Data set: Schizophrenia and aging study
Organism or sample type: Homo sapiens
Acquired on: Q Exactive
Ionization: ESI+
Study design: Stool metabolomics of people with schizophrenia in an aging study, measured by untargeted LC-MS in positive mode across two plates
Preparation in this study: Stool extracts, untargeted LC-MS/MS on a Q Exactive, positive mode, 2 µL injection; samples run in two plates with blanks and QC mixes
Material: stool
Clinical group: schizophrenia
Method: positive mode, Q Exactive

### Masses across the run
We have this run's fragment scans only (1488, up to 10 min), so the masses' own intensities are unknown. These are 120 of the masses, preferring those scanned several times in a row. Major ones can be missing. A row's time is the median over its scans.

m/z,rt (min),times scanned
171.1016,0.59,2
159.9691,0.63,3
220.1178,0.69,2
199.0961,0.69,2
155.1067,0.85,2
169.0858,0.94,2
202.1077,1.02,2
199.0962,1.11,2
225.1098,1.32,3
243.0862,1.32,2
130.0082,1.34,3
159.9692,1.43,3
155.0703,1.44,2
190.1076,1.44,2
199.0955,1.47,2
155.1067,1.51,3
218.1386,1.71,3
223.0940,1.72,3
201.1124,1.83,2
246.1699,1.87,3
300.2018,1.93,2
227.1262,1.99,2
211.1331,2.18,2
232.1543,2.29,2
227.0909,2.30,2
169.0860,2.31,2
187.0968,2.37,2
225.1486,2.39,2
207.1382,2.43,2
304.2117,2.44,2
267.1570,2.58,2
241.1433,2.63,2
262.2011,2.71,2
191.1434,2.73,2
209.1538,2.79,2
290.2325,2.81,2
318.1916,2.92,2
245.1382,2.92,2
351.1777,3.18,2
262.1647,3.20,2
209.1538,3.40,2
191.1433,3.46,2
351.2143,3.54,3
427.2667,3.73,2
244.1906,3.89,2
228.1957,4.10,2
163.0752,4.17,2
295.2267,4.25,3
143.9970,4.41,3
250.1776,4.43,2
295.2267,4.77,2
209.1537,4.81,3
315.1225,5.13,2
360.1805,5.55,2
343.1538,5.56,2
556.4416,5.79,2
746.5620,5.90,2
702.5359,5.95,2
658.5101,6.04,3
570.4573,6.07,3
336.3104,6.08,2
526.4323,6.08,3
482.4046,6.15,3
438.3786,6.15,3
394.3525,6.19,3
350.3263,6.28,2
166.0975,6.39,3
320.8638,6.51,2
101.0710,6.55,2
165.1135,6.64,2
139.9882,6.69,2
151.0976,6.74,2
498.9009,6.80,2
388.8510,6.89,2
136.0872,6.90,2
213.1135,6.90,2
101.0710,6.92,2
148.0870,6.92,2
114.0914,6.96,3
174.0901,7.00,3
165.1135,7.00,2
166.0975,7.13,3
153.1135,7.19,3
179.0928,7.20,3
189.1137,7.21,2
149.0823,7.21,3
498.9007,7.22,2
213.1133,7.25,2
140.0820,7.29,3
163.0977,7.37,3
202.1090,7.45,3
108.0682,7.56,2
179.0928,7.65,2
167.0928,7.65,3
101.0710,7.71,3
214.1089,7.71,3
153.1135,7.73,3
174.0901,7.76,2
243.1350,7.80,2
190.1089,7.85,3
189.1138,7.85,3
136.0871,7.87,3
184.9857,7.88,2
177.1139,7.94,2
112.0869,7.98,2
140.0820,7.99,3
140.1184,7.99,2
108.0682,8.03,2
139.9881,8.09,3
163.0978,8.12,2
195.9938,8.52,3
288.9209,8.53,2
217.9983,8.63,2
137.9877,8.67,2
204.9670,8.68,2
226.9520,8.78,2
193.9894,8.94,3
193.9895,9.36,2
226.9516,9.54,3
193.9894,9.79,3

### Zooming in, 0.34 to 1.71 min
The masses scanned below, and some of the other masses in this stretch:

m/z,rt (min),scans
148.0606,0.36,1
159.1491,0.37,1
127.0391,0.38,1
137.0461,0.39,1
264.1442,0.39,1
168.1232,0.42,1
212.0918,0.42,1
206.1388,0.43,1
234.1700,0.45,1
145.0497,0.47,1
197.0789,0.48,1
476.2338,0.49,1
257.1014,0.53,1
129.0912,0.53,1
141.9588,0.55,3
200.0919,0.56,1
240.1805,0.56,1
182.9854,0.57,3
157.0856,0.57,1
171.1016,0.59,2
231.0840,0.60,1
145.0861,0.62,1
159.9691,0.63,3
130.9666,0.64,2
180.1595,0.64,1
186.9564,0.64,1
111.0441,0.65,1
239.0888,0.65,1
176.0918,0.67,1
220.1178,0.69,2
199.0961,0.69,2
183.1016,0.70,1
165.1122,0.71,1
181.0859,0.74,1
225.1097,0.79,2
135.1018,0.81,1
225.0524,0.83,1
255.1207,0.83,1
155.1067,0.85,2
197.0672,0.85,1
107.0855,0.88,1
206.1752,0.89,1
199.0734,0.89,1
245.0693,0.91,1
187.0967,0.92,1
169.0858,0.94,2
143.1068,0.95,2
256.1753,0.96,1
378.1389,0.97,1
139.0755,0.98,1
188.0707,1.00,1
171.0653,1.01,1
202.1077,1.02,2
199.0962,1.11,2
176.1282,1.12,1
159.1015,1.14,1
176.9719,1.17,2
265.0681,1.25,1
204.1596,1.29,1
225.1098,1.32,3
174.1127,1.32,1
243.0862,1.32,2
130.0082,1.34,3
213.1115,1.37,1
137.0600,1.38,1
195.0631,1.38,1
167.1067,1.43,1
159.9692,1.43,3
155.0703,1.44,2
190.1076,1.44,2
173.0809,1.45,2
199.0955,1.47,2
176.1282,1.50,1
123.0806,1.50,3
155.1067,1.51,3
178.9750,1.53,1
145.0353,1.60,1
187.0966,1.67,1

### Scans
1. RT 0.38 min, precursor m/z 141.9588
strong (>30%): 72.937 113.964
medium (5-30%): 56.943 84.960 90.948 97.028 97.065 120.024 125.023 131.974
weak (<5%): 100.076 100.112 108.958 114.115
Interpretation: Likely inorganic or metal-containing ion. (p = 0.80)

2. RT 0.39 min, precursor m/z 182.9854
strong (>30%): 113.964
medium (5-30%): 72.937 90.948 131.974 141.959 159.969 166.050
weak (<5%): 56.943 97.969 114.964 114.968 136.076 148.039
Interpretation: Likely inorganic or metal-containing ion. (p = 0.80)

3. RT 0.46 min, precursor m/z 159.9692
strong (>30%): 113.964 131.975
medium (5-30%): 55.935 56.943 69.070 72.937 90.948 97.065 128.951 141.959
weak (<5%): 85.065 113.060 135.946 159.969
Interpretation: Likely inorganic or metal-containing ion. (p = 0.80)

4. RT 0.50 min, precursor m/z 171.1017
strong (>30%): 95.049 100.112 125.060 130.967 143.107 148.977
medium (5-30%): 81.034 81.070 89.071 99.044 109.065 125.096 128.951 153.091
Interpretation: C9H15O3+; most likely C9H14O3 as [M+H]+. No structure assigned. (p = 0.77).
Peak formulas, by exact mass:
m/z 81.034 C5H5O+ loss of C4H10O2
m/z 81.070 C6H9+ loss of C3H6O3
m/z 95.049 C6H7O+ loss of C3H8O2
m/z 99.044 C5H7O2+ loss of C4H8O
m/z 109.065 C7H9O+ loss of C2H6O2
m/z 125.060 C7H9O2+ loss of C2H6O
m/z 125.096 C8H13O+ loss of CH2O2
m/z 143.107 C8H15O2+ loss of CO
m/z 153.091 C9H13O2+ loss of H2O

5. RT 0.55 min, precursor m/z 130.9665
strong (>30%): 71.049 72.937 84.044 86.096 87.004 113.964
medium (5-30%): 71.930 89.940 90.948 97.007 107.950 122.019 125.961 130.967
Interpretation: Likely iron adduct ion: FeC2H5NO2+. A better scan would help confirm this. (p = 0.95)

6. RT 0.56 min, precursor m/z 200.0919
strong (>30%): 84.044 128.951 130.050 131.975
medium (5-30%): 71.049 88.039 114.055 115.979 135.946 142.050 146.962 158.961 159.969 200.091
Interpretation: C9H14NO4+; most likely C9H13NO4 as [M+H]+. No structure assigned. (p = 0.75).
Peak formulas, by exact mass:
m/z 71.049 C4H7O+
m/z 84.044 C4H6NO+
m/z 88.039 C3H6NO2+
m/z 114.055 C5H8NO2+ loss of C4H6O2
m/z 130.050 C5H8NO3+ loss of C4H6O
m/z 142.050 C6H8NO3+ loss of C3H6O
m/z 200.091 C9H14NO4+ precursor
Chance of each structure for C9H13NO4 [M+H]+:
5-oxo-1-(3-oxobutyl)pyrrolidine-2-carboxylic acid, CC(=O)CCN1C(=O)CCC1C(=O)O, p=8%
1-butanoyl-5-oxopyrrolidine-2-carboxylic acid, CCCC(=O)N1C(=O)CCC1C(=O)O, p=4%
something else, p=88%

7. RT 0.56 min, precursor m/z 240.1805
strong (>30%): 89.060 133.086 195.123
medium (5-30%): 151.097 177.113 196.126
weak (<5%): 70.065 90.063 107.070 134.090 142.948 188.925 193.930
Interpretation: Likely 3,6,9,12-Tetraoxatetradecan-1-ol, CCOCCOCCOCCOCCO (C10H22O5, [M+NH4]+). (p = 0.73). Class: Organooxygen compounds.
Peak formulas, by exact mass:
m/z 89.060 C4H9O2+
m/z 107.070 C4H11O3+ (piece *OCCOCCO)
m/z 151.097 C6H15O4+ (piece *OCCOCCOCCO)
m/z 177.113 C8H17O4+
m/z 195.123 C8H19O5+ loss of C2H7N
Chance of each structure for C10H22O5 [M+NH4]+:
3,6,9,12-Tetraoxatetradecan-1-ol, CCOCCOCCOCCOCCO, p=73%
something else, p=27%

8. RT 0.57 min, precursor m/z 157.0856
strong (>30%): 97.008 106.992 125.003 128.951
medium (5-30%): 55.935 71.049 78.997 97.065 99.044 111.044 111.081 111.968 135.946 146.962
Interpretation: Best ion formula, uncertain: C8H13O3+. Some main peaks are unassigned, so the spectrum may be mixed.

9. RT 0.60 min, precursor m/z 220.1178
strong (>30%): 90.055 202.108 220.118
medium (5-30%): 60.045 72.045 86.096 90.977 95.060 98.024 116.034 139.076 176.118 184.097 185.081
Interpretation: Likely pantothenic acid, CC(C)(CO)C(O)C(=O)NCCC(=O)O (C9H17NO5, [M+H]+). (p = 0.82). Class: Organooxygen compounds.
Peak formulas, by exact mass:
m/z 60.045 C2H6NO+
m/z 72.045 C3H6NO+
m/z 86.096 C5H12N+
m/z 90.055 C3H8NO2+
m/z 98.024 C4H4NO2+
m/z 116.034 C4H6NO3+ (piece *C(=O)NCCC(=O)O)
m/z 139.076 C8H11O2+
m/z 184.097 C9H14NO3+ loss of 2 H2O
m/z 185.081 C9H13O4+ loss of H2O + NH3
m/z 202.108 C9H16NO4+ loss of H2O
m/z 220.118 C9H18NO5+ precursor
Chance of each structure for C9H17NO5 [M+H]+:
pantothenic acid, CC(C)(CO)C(O)C(=O)NCCC(=O)O, p=82%
something else, p=18%

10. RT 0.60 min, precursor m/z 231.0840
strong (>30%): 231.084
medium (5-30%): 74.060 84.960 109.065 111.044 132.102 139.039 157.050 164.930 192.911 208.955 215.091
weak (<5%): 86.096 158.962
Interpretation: Small ions: 157.050 C7H9O4+, 74.060 C3H8NO+. No confident formula. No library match.

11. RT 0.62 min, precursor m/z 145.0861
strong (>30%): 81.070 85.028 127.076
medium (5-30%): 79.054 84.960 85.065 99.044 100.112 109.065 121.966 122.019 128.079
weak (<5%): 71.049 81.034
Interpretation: C7H13O3+; most likely C7H12O3 as [M+H]+. No structure assigned. (p = 0.95).
Peak formulas, by exact mass:
m/z 79.054 C6H7+
m/z 81.070 C6H9+ loss of CH2O2 + H2O
m/z 85.028 C4H5O2+ loss of C3H8O
m/z 85.065 C5H9O+ loss of C2H4O2
m/z 99.044 C5H7O2+ loss of C2H6O
m/z 109.065 C7H9O+ loss of 2 H2O
m/z 127.076 C7H11O2+ loss of H2O
Chance of each structure for C7H12O3 [M+H]+:
3-(oxolan-2-yl)propanoic acid, O=C(O)CCC1CCCO1, p=6%
5-(2-hydroxypropyl)oxolan-2-one, CC(O)CC1CCC(=O)O1, p=4%
something else, p=90%

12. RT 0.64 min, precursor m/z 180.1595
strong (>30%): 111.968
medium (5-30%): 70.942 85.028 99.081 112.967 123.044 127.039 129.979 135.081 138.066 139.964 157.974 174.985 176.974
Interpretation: Likely inorganic or metal-containing ion. A better scan would help confirm this. (p = 0.78)

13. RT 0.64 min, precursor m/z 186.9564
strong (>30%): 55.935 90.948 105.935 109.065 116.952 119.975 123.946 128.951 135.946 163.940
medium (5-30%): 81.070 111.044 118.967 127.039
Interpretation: Likely inorganic or metal-containing ion. (p = 0.80)

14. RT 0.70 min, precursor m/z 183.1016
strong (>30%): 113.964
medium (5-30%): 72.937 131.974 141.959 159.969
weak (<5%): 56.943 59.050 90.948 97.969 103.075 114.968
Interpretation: Likely inorganic or metal-containing ion. (p = 0.80)

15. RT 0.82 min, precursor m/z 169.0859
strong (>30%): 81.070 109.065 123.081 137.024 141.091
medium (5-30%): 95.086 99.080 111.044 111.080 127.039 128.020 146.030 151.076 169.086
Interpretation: C9H13O3+; most likely C9H12O3 as [M+H]+. No structure assigned. (p = 0.86).
Peak formulas, by exact mass:
m/z 81.070 C6H9+ loss of C3H4O3
m/z 95.086 C7H11+ loss of C2H2O3
m/z 99.080 C6H11O+ loss of C3H2O2
m/z 109.065 C7H9O+ loss of C2H4O2
m/z 111.044 C6H7O2+ loss of C3H6O
m/z 111.080 C7H11O+ loss of C2H2O2
m/z 123.081 C8H11O+ loss of CH2O2
m/z 127.039 C6H7O3+ loss of C3H6
m/z 141.091 C8H13O2+ loss of CO
m/z 151.076 C9H11O2+ loss of H2O
m/z 169.086 C9H13O3+ precursor
Chance of each structure for C9H12O3 [M+H]+:
8-oxaspiro[4.5]decane-7,9-dione, O=C1CC2(CCCC2)CC(=O)O1, p=7%
Epoxyoxophorone, CC1(C)CC(=O)C2OC2(C)C1=O, p=6%
something else, p=87%

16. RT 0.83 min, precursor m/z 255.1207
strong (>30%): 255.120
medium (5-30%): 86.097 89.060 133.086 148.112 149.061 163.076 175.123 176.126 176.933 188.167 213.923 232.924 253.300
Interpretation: Small ions: 148.112 C10H14N+, 133.086 C6H13O3+, 89.060 C4H9O2+, 86.097 C5H12N+. No confident formula. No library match.

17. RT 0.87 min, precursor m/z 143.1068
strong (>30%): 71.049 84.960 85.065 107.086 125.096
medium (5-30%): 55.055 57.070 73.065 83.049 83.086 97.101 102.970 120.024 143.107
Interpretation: Composition C8H15O2+; not identified further. (p = 1.00).
Peak formulas, by exact mass:
m/z 55.055 C4H7+ loss of C4H8O2
m/z 57.070 C4H9+ loss of C4H6O2
m/z 71.049 C4H7O+ loss of C4H8O
m/z 73.065 C4H9O+ loss of C4H6O
m/z 83.049 C5H7O+ loss of C3H8O
m/z 83.086 C6H11+ loss of C2H4O2
m/z 85.065 C5H9O+ loss of C3H6O
m/z 97.101 C7H13+ loss of CH2O2
m/z 107.086 C8H11+ loss of 2 H2O
m/z 125.096 C8H13O+ loss of H2O
m/z 143.107 C8H15O2+ precursor

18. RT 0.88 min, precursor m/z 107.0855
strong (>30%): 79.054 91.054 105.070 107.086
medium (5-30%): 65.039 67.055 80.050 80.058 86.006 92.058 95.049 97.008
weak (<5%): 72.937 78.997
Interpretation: Composition C8H11+; not identified further. (p = 1.00).
Peak formulas, by exact mass:
m/z 65.039 C5H5+ loss of C3H6
m/z 67.055 C5H7+ loss of C3H4
m/z 79.054 C6H7+ loss of C2H4
m/z 91.054 C7H7+ loss of CH4
m/z 107.086 C8H11+ precursor
Chance of each structure for C8H12O [M+H-H2O]+:
2,5-dimethylcyclohexa-2,4-dien-1-ol, CC1=CC=C(C)C(O)C1, p=7%
1,5-dimethylcyclohexa-2,4-dien-1-ol, CC1=CC=CC(C)(O)C1, p=6%
1,4-dimethylcyclohexa-2,4-dien-1-ol, CC1=CCC(C)(O)C=C1, p=5%
something else, p=82%

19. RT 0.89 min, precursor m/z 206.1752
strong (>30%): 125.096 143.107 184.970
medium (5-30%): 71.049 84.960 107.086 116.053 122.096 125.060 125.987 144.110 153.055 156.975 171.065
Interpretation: C10H24NO3+; most likely C10H20O3 as [M+NH4]+. No structure assigned. (p = 0.95).
Peak formulas, by exact mass:
m/z 71.049 C4H7O+
m/z 107.086 C8H11+
m/z 125.096 C8H13O+
m/z 143.107 C8H15O2+

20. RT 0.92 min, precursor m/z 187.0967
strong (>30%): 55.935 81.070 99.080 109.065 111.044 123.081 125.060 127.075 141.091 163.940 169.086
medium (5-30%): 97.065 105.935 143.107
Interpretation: C9H15O4+; most likely C9H14O4 as [M+H]+. No structure assigned. (p = 0.95).
Peak formulas, by exact mass:
m/z 81.070 C6H9+
m/z 97.065 C6H9O+ loss of C3H6O3
m/z 99.080 C6H11O+ loss of C3H4O3
m/z 109.065 C7H9O+ loss of C2H6O3
m/z 111.044 C6H7O2+ loss of C3H8O2
m/z 123.081 C8H11O+ loss of CH2O2 + H2O
m/z 125.060 C7H9O2+ loss of C2H6O2
m/z 127.075 C7H11O2+ loss of C2H4O2
m/z 141.091 C8H13O2+ loss of CH2O2
m/z 143.107 C8H15O2+ loss of CO2
m/z 169.086 C9H13O3+ loss of H2O

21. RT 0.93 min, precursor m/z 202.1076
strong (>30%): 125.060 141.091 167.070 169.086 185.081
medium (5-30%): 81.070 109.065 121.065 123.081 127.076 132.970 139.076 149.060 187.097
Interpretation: Composition C9H16NO4+; not identified further. (p = 0.98).
Peak formulas, by exact mass:
m/z 81.070 C6H9+
m/z 109.065 C7H9O+ loss of C2H7NO3
m/z 121.065 C8H9O+
m/z 123.081 C8H11O+ loss of CH5NO3
m/z 125.060 C7H9O2+ loss of C2H7NO2
m/z 127.076 C7H11O2+ loss of C2H5NO2
m/z 139.076 C8H11O2+ loss of CH5NO2
m/z 141.091 C8H13O2+ loss of CH3NO2
m/z 149.060 C9H9O2+ loss of 2 H2O + NH3
m/z 167.070 C9H11O3+ loss of H2O + NH3
m/z 185.081 C9H13O4+ loss of NH3

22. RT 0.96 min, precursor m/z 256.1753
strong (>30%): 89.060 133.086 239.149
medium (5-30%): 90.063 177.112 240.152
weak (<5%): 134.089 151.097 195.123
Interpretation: C10H22O6, seen as [M+NH4]+; assigned to pentaethylene glycol, OCCOCCOCCOCCOCCO. (p = 0.91). Class: Organooxygen compounds.
Peak formulas, by exact mass:
m/z 89.060 C4H9O2+ (piece *CCOCCO)
m/z 133.086 C6H13O3+ (piece *CCOCCOCCO)
m/z 151.097 C6H15O4+ (piece *OCCOCCOCCO)
m/z 177.112 C8H17O4+ (piece *CCOCCOCCOCCO)
m/z 239.149 C10H23O6+ loss of NH3
Chance of each structure for C10H22O6 [M+NH4]+:
pentaethylene glycol, OCCOCCOCCOCCOCCO, p=91%
something else, p=9%

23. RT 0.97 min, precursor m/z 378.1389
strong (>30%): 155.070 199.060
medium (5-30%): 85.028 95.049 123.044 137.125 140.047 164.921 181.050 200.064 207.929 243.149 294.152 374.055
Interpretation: [M+NH4]+ of C15H20O10: Glucosyringic acid, COc1cc(C(=O)O)cc(OC)c1OC1OC(CO)C(O)C(O)C1O, or an isomer much like it. (p = 0.91). Class: Tannins.
Peak formulas, by exact mass:
m/z 85.028 C4H5O2+
m/z 95.049 C6H7O+
m/z 123.044 C7H7O2+
m/z 140.047 C7H8O3+•
m/z 155.070 C8H11O3+
m/z 181.050 C9H9O4+
m/z 199.060 C9H11O5+
Chance of each structure for C15H20O10 [M+NH4]+:
Glucosyringic acid, COc1cc(C(=O)O)cc(OC)c1OC1OC(CO)C(O)C(O)C1O, p=39%
Benzoic acid + 1O, 2MeO, O-Hex, COc1cc(C(=O)OC2OC(CO)C(O)C(O)C2O)cc(OC)c1O, p=12%
something else, p=49%

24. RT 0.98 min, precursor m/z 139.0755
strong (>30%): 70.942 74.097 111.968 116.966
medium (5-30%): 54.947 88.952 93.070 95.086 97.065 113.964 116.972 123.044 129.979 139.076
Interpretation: Composition C8H11O2+; not identified further. A better scan would help confirm this. Some main peaks are unassigned, so the spectrum may be mixed.

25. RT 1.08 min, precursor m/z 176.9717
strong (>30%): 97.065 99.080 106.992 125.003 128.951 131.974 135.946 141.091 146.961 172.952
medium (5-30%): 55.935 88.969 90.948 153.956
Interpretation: Likely inorganic or metal-containing ion. (p = 0.80)

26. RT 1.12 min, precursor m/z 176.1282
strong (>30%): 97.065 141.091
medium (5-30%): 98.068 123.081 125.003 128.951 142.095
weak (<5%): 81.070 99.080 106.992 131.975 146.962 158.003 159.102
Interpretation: C8H18NO3+; most likely C8H14O3 as [M+NH4]+. No structure assigned. (p = 0.97).
Peak formulas, by exact mass:
m/z 81.070 C6H9+
m/z 97.065 C6H9O+
m/z 99.080 C6H11O+ loss of C2H7NO2
m/z 123.081 C8H11O+ loss of 2 H2O + NH3
m/z 141.091 C8H13O2+ loss of H2O + NH3
m/z 159.102 C8H15O3+ loss of NH3
Chance of each structure for C8H14O3 [M+NH4]+:
5-ethyl-5-[(1R)-1-hydroxyethyl]oxolan-2-one, CCC1(C(C)O)CCC(=O)O1, p=5%
4-ethyl-5-oxohexanoic acid, CCC(CCC(=O)O)C(C)=O, p=5%
6-(1-hydroxyethyl)-5-methyloxan-2-one, CC(O)C1OC(=O)CCC1C, p=4%
something else, p=86%

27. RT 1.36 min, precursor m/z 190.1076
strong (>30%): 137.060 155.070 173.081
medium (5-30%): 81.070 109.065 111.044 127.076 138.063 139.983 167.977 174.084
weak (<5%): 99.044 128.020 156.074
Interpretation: Composition C8H16NO4+; not identified further. (p = 1.00).
Peak formulas, by exact mass:
m/z 81.070 C6H9+
m/z 109.065 C7H9O+
m/z 111.044 C6H7O2+
m/z 127.076 C7H11O2+ loss of CH5NO2
m/z 137.060 C8H9O2+ loss of 2 H2O + NH3
m/z 155.070 C8H11O3+ loss of H2O + NH3
m/z 173.081 C8H13O4+ loss of NH3

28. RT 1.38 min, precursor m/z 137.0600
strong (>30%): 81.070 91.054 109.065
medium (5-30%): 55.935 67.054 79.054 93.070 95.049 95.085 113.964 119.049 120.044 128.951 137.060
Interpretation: Composition C8H9O2+; not identified further. (p = 1.00).
Peak formulas, by exact mass:
m/z 67.054 C5H7+ loss of C3H2O2
m/z 79.054 C6H7+ loss of C2H2O2
m/z 81.070 C6H9+ loss of C2O2
m/z 91.054 C7H7+ loss of CH2O2
m/z 93.070 C7H9+ loss of CO2
m/z 95.049 C6H7O+ loss of C2H2O
m/z 109.065 C7H9O+ loss of CO
m/z 119.049 C8H7O+ loss of H2O
m/z 137.060 C8H9O2+ precursor

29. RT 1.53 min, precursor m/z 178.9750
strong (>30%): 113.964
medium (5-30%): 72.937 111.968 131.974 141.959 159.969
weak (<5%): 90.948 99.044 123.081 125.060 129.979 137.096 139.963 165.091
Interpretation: Likely inorganic or metal-containing ion. (p = 0.80)

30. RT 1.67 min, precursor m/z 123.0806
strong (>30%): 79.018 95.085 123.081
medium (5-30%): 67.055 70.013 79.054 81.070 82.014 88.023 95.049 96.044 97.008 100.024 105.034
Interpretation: Composition C8H11O+; not identified further. May be an in-source fragment. (p = 0.99).
Peak formulas, by exact mass:
m/z 67.055 C5H7+ loss of C3H4O
m/z 79.018 C5H3O+ loss of C3H8
m/z 79.054 C6H7+ loss of C2H4O
m/z 81.070 C6H9+ loss of C2H2O
m/z 95.049 C6H7O+ loss of C2H4
m/z 95.085 C7H11+ loss of CO
m/z 123.081 C8H11O+ precursor

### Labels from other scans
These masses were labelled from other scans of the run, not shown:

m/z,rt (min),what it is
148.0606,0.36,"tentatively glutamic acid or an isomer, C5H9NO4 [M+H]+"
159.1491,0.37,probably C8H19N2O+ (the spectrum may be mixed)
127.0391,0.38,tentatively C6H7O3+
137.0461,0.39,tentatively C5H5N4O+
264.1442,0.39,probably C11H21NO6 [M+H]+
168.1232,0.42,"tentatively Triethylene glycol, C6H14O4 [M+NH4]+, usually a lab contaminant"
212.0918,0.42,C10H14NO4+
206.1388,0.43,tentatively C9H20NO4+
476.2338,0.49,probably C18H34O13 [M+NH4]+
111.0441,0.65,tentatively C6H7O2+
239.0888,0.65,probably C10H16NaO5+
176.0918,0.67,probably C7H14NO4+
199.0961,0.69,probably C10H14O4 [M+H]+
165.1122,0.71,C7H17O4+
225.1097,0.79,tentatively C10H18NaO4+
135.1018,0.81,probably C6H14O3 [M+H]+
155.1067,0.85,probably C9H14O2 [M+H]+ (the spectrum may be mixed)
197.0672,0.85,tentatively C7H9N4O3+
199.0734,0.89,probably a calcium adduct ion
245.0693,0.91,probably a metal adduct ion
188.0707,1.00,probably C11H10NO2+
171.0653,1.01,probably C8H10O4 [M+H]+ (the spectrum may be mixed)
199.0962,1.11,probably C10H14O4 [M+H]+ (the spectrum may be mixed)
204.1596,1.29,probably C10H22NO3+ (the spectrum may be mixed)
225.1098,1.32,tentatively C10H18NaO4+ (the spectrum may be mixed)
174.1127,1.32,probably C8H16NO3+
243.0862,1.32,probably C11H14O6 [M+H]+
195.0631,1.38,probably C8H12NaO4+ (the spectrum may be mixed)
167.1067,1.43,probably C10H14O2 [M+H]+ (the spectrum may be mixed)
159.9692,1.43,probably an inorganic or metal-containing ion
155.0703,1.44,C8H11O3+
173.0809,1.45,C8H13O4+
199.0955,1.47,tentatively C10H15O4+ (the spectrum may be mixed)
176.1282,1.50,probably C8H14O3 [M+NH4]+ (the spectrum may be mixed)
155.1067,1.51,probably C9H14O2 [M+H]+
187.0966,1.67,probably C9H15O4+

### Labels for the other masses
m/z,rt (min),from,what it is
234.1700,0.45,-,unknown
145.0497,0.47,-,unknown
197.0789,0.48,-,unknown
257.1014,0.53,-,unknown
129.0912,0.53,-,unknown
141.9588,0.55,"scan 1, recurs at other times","probably an inorganic or metal-containing ion (perhaps background, or a peak's tail)"
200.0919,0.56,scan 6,probably C9H13NO4 [M+H]+
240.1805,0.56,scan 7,"likely 3,6,9,12-Tetraoxatetradecan-1-ol, C10H22O5 [M+NH4]+, usually a lab contaminant"
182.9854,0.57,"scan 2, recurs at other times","probably an inorganic or metal-containing ion (perhaps background, or a peak's tail)"
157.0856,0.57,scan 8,tentatively C8H13O3+ (the spectrum may be mixed)
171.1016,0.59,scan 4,probably C9H14O3 [M+H]+
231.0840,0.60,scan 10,unknown
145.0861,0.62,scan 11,probably C7H12O3 [M+H]+
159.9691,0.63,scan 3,probably an inorganic or metal-containing ion
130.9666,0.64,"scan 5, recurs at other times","probably an iron adduct ion (perhaps background, or a peak's tail)"
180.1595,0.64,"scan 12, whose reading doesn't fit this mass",unknown
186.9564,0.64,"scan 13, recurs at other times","probably an inorganic or metal-containing ion (perhaps background, or a peak's tail)"
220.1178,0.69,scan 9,"likely pantothenic acid, C9H17NO5 [M+H]+"
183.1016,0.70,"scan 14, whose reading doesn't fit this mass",unknown
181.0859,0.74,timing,probably [M+H-H2O]+ of the molecule that gives 199.0961 (C10H14O4)
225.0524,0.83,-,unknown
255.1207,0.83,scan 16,unknown
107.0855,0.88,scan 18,C8H11+
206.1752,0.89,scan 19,probably C10H20O3 [M+NH4]+
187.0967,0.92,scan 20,probably C9H14O4 [M+H]+
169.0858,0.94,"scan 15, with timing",probably [M+H-H2O]+ of the molecule that gives 187.0967 (C9H14O4)
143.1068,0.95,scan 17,C8H15O2+
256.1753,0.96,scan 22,"pentaethylene glycol, C10H22O6 [M+NH4]+, usually a lab contaminant"
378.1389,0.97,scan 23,"Glucosyringic acid or an isomer, C15H20O10 [M+NH4]+"
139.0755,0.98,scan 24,probably C8H11O2+ (the spectrum may be mixed)
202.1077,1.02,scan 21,C9H16NO4+
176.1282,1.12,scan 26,probably C8H14O3 [M+NH4]+
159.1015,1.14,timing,probably [M+H]+ of the molecule that gives 176.1282 (C8H14O3)
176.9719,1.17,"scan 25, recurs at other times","probably an inorganic or metal-containing ion (perhaps background, or a peak's tail)"
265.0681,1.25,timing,probably [M+Na]+ of the molecule that gives 243.0862 (C11H14O6)
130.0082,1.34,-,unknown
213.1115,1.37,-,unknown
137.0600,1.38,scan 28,C8H9O2+
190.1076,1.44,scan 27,C8H16NO4+
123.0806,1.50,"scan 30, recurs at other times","C8H11O+ (perhaps background, or a peak's tail)"
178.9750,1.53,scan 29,probably an inorganic or metal-containing ion
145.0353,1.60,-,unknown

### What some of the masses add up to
- At 0.69 min, 2 masses probably come from one molecule, C10H14O4: 199.0961 [M+H]+ and 181.0859 [M+H-H2O]+.
- At 0.92 min, 2 masses probably come from one molecule, C9H14O4: 187.0967 [M+H]+ and 169.0858 [M+H-H2O]+.
- At 1.12 min, 2 masses probably come from one molecule, C8H14O3: 176.1282 [M+NH4]+ and 159.1015 [M+H]+.
- At 1.32 min, 2 masses probably come from one molecule, C11H14O6: 243.0862 [M+H]+ and 265.0681 [M+Na]+.